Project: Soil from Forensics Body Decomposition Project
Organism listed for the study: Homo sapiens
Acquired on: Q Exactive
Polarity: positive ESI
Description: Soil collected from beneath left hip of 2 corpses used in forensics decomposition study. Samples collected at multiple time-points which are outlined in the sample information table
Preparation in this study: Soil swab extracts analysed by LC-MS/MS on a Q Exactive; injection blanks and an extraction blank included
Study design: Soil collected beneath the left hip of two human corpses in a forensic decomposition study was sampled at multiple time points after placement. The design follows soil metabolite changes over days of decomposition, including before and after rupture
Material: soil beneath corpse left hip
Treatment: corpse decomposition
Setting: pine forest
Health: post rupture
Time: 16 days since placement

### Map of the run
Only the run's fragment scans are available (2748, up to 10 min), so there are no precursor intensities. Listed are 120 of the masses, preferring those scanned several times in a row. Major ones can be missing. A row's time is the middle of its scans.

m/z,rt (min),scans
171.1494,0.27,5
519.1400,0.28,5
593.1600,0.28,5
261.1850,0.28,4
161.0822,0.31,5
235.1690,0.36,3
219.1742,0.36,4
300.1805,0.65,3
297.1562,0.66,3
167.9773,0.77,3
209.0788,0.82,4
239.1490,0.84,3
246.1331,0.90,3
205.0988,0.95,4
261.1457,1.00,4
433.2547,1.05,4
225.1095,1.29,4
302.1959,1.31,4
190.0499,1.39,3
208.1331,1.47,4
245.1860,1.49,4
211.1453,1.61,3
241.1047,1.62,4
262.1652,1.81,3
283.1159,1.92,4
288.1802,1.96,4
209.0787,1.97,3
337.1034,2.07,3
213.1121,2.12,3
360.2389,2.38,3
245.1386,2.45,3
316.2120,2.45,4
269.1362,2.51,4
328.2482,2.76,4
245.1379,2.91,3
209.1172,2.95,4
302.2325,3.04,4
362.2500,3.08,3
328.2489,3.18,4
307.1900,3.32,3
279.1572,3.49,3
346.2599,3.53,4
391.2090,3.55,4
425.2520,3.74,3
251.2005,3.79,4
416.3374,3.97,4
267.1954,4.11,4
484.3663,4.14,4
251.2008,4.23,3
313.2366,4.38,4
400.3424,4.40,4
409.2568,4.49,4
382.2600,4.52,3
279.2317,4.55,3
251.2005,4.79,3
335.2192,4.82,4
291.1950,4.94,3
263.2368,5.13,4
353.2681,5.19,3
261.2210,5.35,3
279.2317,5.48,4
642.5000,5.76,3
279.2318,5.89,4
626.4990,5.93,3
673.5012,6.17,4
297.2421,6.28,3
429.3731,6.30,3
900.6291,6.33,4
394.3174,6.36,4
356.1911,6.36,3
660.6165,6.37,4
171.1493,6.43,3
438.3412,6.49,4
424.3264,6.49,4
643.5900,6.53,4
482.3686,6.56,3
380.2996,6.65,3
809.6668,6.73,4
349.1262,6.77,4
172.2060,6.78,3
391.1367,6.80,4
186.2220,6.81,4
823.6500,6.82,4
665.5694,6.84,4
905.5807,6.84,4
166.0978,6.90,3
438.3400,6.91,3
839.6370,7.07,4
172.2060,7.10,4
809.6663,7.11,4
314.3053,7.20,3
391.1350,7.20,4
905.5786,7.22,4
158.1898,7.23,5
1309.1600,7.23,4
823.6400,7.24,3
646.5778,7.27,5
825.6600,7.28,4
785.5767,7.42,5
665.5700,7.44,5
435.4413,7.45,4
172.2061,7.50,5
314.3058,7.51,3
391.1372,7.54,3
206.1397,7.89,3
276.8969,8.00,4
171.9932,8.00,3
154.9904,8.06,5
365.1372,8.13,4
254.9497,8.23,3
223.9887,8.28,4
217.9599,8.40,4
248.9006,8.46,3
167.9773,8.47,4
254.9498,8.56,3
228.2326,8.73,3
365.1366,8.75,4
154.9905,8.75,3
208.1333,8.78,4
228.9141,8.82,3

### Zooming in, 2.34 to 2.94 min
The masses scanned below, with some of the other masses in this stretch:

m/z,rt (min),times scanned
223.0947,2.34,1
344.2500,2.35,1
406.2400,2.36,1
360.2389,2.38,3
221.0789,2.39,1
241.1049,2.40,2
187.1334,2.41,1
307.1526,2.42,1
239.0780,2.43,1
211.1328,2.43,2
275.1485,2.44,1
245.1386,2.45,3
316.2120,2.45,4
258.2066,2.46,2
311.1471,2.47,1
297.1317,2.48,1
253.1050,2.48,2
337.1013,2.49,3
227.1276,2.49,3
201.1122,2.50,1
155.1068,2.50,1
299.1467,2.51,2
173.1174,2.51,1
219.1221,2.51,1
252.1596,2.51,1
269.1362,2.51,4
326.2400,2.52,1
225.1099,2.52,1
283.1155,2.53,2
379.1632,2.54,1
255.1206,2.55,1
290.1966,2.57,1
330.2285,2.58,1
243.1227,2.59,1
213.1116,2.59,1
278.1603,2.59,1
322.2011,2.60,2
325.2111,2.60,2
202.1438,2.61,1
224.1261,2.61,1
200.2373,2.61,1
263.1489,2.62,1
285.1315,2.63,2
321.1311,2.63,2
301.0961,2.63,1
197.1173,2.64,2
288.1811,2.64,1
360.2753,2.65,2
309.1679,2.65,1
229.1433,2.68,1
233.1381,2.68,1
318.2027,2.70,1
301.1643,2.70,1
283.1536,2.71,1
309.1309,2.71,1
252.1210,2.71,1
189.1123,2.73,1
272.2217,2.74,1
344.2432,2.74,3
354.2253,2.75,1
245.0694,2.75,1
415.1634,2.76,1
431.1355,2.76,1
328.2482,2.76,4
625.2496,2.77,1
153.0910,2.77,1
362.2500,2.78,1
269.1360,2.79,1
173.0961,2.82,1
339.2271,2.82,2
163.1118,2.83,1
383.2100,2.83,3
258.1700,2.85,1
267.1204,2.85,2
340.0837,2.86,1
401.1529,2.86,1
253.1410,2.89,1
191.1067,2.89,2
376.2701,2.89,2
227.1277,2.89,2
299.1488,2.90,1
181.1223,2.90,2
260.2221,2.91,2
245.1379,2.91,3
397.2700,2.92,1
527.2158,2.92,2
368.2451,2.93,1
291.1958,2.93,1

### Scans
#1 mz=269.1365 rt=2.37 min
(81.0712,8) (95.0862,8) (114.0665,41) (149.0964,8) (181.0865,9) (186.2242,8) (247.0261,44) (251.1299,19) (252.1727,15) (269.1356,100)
Fragments with one fitting formula: 114.0665 C4H8N3O+, 95.0862 C7H11+.

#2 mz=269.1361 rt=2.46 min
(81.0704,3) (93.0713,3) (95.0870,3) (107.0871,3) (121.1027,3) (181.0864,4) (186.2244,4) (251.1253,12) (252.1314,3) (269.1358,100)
Neutral losses: H2O to 251.1253. Fragments with one fitting formula: 81.0704 C6H9+.

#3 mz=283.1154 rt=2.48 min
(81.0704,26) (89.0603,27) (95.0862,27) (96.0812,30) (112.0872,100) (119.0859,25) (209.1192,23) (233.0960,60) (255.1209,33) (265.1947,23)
Neutral losses: CO to 255.1209. Fragments with one fitting formula: 112.0872 C5H10N3+, 96.0812 C6H10N+, 95.0862 C7H11+, 89.0603 C4H9O2+, 81.0704 C6H9+. Often a marker: 89.0603 (polyethylene glycol unit); isomers are possible.

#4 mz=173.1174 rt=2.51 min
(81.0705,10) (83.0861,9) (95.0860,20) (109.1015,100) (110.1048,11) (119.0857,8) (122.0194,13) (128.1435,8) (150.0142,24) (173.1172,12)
Fragment formulas: 109.1015 C8H13+, 95.0860 C7H11+, 81.0705 C6H9+. Ion formula C9H17O3+; adduct and structure open. May be an in-source fragment.

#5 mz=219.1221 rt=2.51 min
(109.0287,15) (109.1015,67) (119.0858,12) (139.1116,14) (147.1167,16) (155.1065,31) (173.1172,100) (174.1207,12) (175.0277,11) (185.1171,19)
Fragments: 173.1172 C9H17O3+, 109.1015 C8H13+. C10H19O5+; most likely C10H18O5 as [M+H]+. No structure assigned.
Possible structures for C10H18O5 [M+H]+ (probability): 2-Hydroxydecanedioic acid, O=C(O)CCCCCCCC(O)C(=O)O, p=0.44; something else, p=0.56

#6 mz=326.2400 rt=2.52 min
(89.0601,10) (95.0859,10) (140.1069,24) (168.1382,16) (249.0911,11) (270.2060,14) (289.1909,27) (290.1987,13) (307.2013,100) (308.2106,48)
Fragments with one fitting formula: 95.0859 C7H11+, 89.0601 C4H9O2+.

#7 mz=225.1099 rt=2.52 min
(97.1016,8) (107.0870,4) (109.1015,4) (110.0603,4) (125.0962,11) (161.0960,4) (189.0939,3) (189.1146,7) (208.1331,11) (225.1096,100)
Fragments with one fitting formula: 125.0962 C8H13O+, 109.1015 C8H13+, 97.1016 C7H13+.

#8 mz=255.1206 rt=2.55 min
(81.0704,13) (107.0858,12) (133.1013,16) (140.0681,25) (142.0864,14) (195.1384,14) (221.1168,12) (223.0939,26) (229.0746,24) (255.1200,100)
Neutral losses: CH4O to 223.0939. Fragments with one fitting formula: 81.0704 C6H9+.

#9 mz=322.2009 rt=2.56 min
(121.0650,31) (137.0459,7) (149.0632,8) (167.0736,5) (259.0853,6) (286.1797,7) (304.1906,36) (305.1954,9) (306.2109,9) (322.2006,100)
Fragment formulas: 304.1906 C18H26NO3+, 121.0650 C8H9O+. C18H28NO4+; most likely C18H27NO4 as [M+H]+. No structure assigned.

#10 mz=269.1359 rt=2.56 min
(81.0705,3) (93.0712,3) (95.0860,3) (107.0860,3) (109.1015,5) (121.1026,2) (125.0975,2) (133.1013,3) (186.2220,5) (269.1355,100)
Fragments with one fitting formula: 109.1015 C8H13+, 107.0860 C8H11+, 95.0860 C7H11+, 81.0705 C6H9+.

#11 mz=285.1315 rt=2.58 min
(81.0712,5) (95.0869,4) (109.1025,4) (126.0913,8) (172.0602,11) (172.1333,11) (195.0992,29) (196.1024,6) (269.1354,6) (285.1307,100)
Fragments with one fitting formula: 126.0913 C7H12NO+.

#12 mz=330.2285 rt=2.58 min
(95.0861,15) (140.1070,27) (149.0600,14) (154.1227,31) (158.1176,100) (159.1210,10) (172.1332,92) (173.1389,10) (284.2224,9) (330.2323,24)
Fragments with one fitting formula: 172.1332 C9H18NO2+, 158.1176 C8H16NO2+, 154.1227 C9H16NO+, 140.1070 C8H14NO+, 95.0861 C7H11+.

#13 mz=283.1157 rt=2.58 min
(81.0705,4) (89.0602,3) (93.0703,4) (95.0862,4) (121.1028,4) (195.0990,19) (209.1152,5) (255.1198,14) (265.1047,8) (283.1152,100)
Ion formula C12H20NaO6+; adduct and structure open. A better scan would help confirm this.

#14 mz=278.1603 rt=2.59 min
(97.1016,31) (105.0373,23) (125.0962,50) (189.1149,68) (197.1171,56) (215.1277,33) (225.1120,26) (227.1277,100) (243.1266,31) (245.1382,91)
Peaks explained: 215.1277 C11H19O4+, 197.1171 C11H17O3+, 125.0962 C8H13O+. Tentative composition C12H24NO6+.

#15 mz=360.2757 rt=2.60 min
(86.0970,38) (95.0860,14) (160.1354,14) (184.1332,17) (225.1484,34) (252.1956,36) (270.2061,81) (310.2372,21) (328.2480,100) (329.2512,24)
Fragments with one fitting formula: 95.0860 C7H11+, 86.0970 C5H12N+. Often a marker: 86.0970 (leucine or isoleucine immonium); isomers are possible.

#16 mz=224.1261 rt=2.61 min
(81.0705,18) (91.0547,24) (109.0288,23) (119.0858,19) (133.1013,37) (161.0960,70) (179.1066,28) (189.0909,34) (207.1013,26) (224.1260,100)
Ion formula C10H19NNaO3+; adduct and structure open. Another ion of the same compound would help confirm this.

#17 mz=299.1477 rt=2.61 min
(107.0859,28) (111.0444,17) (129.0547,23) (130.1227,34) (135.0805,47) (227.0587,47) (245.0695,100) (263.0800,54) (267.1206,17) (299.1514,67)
Fragments with one fitting formula: 135.0805 C9H11O+, 130.1227 C7H16NO+, 129.0547 C6H9O3+, 111.0444 C6H7O2+, 107.0859 C8H11+.

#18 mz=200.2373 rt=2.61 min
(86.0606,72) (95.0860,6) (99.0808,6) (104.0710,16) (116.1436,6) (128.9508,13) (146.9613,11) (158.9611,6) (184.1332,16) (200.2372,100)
Tentative composition C13H30N+. Much of the strong signal is not assigned to this ion.

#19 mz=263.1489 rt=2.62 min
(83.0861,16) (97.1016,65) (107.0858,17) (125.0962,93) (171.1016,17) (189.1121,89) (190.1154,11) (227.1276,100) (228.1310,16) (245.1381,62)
C12H22O6, [M+H]+: MG 9:1;O2 or an isomer (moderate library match). The places of the oxygens and of any double bond are not determined.

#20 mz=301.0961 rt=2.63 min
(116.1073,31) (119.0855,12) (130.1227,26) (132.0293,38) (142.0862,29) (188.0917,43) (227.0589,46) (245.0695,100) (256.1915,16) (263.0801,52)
Fragments with one fitting formula: 142.0862 C7H12NO2+, 130.1227 C7H16NO+, 119.0855 C9H11+, 116.1073 C6H14NO+.

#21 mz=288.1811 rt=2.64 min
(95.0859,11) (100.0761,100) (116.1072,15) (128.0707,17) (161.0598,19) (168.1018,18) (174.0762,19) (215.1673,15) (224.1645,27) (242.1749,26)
C14H26NO5+; most likely C14H25NO5 as [M+H]+. No structure assigned. A better scan would help confirm this.

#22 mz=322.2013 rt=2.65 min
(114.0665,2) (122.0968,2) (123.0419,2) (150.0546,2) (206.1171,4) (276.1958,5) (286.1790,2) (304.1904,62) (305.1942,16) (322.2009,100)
Fragments: 304.1904 C18H26NO3+, 276.1958 C17H26NO2+, 206.1171 C12H16NO2+. C18H28NO4+; most likely C18H27NO4 as [M+H]+. No structure assigned.
Possible structures for C18H27NO4 [M+H]+ (probability): 7-[5-[(E)-3-oxooct-1-enyl]-1,3-oxazol-4-yl]heptanoic acid, CCCCCC(=O)C=Cc1ocnc1CCCCCCC(=O)O, p=0.05; 4-(10-carboxydecylamino)benzoic acid, O=C(O)CCCCCCCCCCNc1ccc(C(=O)O)cc1, p=0.05; something else, p=0.90

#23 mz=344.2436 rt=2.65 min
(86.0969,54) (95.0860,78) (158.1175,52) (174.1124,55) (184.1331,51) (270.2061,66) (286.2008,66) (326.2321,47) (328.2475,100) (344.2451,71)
Tentative composition C18H34NO5+.

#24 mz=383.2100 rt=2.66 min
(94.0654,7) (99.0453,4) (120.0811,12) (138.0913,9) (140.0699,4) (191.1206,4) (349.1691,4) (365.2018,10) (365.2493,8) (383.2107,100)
Fragments with one fitting formula: 138.0913 C8H12NO+, 120.0811 C8H10N+, 94.0654 C6H8N+. Often a marker: 120.0811 (phenylalanine immonium); isomers are possible.

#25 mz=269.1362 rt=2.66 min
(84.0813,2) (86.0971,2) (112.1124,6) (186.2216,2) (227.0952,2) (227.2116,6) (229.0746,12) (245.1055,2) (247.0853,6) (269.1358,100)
Fragments with one fitting formula: 112.1124 C7H14N+, 86.0971 C5H12N+, 84.0813 C5H10N+. Often a marker: 84.0813 (lysine or pipecolate immonium); isomers are possible.

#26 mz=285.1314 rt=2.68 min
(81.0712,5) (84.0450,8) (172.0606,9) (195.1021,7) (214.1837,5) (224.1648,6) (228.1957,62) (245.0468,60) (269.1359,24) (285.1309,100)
Comes out with scan 19, and the two masses fit one molecule, C12H22O6, as [M+H]+ there and [M+Na]+ here. That would make the ion C12H22NaO6+.

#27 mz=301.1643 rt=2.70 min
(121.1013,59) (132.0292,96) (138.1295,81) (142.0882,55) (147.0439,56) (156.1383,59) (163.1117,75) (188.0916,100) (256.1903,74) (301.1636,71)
Fragments with one fitting formula: 163.1117 C11H15O+, 156.1383 C9H18NO+.

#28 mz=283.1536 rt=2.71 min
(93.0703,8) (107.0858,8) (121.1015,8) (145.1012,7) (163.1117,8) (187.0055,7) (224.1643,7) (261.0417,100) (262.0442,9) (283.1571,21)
Ion formula C15H23O5+; adduct and structure open. A better scan would help confirm this. Much of the strong signal is not assigned to this ion.

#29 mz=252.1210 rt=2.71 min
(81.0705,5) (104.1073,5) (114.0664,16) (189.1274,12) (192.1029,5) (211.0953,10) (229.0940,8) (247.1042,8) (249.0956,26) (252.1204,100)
Fragments with one fitting formula: 114.0664 C4H8N3O+, 104.1073 C5H14NO+, 81.0705 C6H9+. Often a marker: 104.1073 (choline); isomers are possible.

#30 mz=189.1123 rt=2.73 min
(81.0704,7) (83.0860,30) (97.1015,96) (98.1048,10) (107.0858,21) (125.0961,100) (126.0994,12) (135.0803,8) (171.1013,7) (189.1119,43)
C9H16O4, seen as [M+H]+. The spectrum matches Azelaic acid, O=C(O)CCCCCCCC(=O)O (MSI level 2).

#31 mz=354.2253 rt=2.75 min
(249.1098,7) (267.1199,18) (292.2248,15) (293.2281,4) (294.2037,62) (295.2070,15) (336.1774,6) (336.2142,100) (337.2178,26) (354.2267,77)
C17H33NNaO5+; most likely C17H33NO5 as [M+Na]+. No structure assigned. Another ion of the same compound would help confirm this.

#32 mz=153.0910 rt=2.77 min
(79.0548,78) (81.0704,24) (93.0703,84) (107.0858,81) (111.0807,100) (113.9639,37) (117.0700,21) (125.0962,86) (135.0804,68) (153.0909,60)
Elutes with scan 30, and the two masses fit one molecule, C9H16O4, as [M+H]+ there and [M+H-2H2O]+ here. That would make the ion C9H13O2+.

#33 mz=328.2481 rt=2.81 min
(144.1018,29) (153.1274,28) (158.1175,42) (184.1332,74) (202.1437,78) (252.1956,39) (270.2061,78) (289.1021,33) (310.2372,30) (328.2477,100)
C18H34NO4+; most likely C18H33NO4 as [M+H]+. No structure assigned.
Possible structures for C18H33NO4 [M+H]+ (probability): 7-[acetyl(4-hydroxynon-2-enyl)amino]heptanoic acid, CCCCCC(O)C=CCN(CCCCCCC(=O)O)C(C)=O, p=0.07; 9-nitrooctadecenoic acid, CCCCCCCCC=C(CCCCCCCC(=O)O)[N+](=O)[O-], p=0.05; 10-nitrooleic acid, CCCCCCCCC(=CCCCCCCCC(=O)O)[N+](=O)[O-], p=0.04; something else, p=0.84

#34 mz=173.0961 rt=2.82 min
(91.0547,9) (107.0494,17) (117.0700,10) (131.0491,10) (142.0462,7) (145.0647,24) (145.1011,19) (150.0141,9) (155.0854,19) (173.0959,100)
Fragments: 155.0854 C12H11+, 145.1011 C11H13+, 145.0647 C10H9O+. Ion formula C12H13O+; adduct and structure open.

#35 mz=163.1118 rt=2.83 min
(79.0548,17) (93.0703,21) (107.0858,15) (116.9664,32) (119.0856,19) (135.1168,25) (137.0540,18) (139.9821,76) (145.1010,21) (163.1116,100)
Assigned product ions: 145.1010 C11H13+, 119.0856 C9H11+, 93.0703 C7H9+, 79.0548 C6H7+. Ion formula C11H15O+; adduct and structure open.

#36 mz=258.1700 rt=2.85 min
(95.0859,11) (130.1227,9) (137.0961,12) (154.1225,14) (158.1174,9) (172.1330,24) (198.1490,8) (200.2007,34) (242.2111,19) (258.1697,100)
Assigned product ions: 172.1330 C9H18NO2+, 154.1225 C9H16NO+. Tentative composition C13H24NO4+.

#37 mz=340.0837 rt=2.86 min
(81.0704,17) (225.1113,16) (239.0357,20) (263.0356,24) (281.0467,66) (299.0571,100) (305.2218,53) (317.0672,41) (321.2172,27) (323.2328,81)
Fragments with one fitting formula: 81.0704 C6H9+.

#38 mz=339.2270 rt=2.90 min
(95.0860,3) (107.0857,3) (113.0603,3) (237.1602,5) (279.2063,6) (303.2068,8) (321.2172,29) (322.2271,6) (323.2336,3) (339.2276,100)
Assigned ions: 321.2172 C18H29N2O3+, 303.2068 C18H27N2O2+. Tentative composition C18H31N2O4+.

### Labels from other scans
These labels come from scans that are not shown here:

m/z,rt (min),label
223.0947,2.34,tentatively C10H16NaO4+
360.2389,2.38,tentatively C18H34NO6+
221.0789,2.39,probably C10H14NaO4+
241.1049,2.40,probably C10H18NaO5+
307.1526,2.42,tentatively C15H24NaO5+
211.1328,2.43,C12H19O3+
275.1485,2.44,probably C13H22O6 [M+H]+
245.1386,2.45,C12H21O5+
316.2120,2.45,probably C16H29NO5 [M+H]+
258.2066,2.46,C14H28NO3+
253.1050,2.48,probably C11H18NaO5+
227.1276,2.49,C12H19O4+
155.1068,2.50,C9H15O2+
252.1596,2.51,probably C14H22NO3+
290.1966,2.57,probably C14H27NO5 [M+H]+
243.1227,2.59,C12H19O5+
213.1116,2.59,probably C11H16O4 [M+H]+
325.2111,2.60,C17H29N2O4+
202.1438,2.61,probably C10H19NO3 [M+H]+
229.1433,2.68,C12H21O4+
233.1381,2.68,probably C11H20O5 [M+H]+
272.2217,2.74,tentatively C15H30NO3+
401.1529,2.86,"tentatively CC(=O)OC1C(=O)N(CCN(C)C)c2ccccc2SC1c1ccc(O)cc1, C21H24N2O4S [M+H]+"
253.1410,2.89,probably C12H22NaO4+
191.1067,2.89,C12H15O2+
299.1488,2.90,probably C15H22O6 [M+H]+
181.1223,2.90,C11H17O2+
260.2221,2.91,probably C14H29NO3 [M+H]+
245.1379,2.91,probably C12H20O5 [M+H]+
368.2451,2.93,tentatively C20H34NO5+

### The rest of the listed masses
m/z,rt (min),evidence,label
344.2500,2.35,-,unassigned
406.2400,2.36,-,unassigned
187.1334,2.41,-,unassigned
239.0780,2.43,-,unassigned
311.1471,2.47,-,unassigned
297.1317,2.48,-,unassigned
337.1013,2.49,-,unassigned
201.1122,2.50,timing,probably [M+H-H2O]+ of the molecule that gives 219.1221 (C10H18O5)
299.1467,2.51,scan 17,unassigned
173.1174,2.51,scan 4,C9H17O3+
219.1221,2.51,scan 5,probably C10H18O5 [M+H]+
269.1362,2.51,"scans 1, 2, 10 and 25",unassigned
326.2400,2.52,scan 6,unassigned
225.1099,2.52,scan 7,unassigned
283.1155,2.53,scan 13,probably C12H20NaO6+
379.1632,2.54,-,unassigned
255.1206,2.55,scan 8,unassigned
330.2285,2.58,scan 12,unassigned
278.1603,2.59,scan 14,tentatively C12H24NO6+
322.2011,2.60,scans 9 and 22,probably C18H27NO4 [M+H]+
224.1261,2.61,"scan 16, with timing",probably [M+Na]+ of the molecule that gives 202.1438 (C10H19NO3)
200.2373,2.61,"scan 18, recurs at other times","tentatively C13H30N+ (the spectrum may be mixed) (perhaps background, or a peak's tail)"
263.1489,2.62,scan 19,"tentatively MG 9:1;O2 or an isomer, C12H22O6 [M+H]+"
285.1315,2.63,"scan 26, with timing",probably [M+Na]+ of the molecule that gives 263.1489 (tentatively MG 9:1;O2 or an isomer)
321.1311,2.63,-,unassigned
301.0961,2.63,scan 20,unassigned
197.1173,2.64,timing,probably [M+H-2H2O]+ of the molecule that gives 233.1381 (C11H20O5)
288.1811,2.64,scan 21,probably C14H25NO5 [M+H]+
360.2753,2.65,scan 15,unassigned
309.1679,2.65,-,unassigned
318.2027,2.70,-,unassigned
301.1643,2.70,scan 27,unassigned
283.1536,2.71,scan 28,probably C15H23O5+ (the spectrum may be mixed)
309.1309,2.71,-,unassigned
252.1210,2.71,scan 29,unassigned
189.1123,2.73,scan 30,"putatively Azelaic acid, C9H16O4 [M+H]+"
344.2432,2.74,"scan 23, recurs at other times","tentatively C18H34NO5+ (perhaps background, or a peak's tail)"
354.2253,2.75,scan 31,probably C17H33NO5 [M+Na]+
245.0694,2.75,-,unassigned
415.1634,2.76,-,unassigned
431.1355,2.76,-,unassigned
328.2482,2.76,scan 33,probably C18H33NO4 [M+H]+
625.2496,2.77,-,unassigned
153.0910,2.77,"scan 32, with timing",probably [M+H-2H2O]+ of the molecule that gives 189.1123 (putatively Azelaic acid)
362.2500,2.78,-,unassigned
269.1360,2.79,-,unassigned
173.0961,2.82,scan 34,C12H13O+
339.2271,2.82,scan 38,tentatively C18H31N2O4+
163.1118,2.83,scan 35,probably C11H15O+
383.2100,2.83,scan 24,unassigned
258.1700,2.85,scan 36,tentatively C13H24NO4+
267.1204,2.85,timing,probably [M+Na]+ of the molecule that gives 245.1379 (C12H20O5)
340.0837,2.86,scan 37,unassigned
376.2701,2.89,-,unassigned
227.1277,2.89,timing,probably [M+H-H2O]+ of the molecule that gives 245.1379 (C12H20O5)
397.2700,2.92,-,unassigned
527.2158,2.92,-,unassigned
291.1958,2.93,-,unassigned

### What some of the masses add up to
- At 2.51 min, 2 masses probably come from one molecule, C10H18O5: 219.1221 [M+H]+ and 201.1122 [M+H-H2O]+.
- At 2.61 min, 2 masses probably come from one molecule, C10H19NO3: 202.1438 [M+H]+ and 224.1261 [M+Na]+.
- At 2.62 min, 2 masses probably come from one molecule, tentatively MG 9:1;O2 or an isomer (C12H22O6): 263.1489 [M+H]+ and 285.1315 [M+Na]+.
- At 2.68 min, 2 masses probably come from one molecule, C11H20O5: 233.1381 [M+H]+ and 197.1173 [M+H-2H2O]+.
- At 2.73 min, 2 masses probably come from one molecule, putatively Azelaic acid (C9H16O4): 189.1123 [M+H]+ and 153.0910 [M+H-2H2O]+.
- At 2.91 min, 3 masses probably come from one molecule, C12H20O5: 245.1379 [M+H]+, 267.1204 [M+Na]+ and 227.1277 [M+H-H2O]+.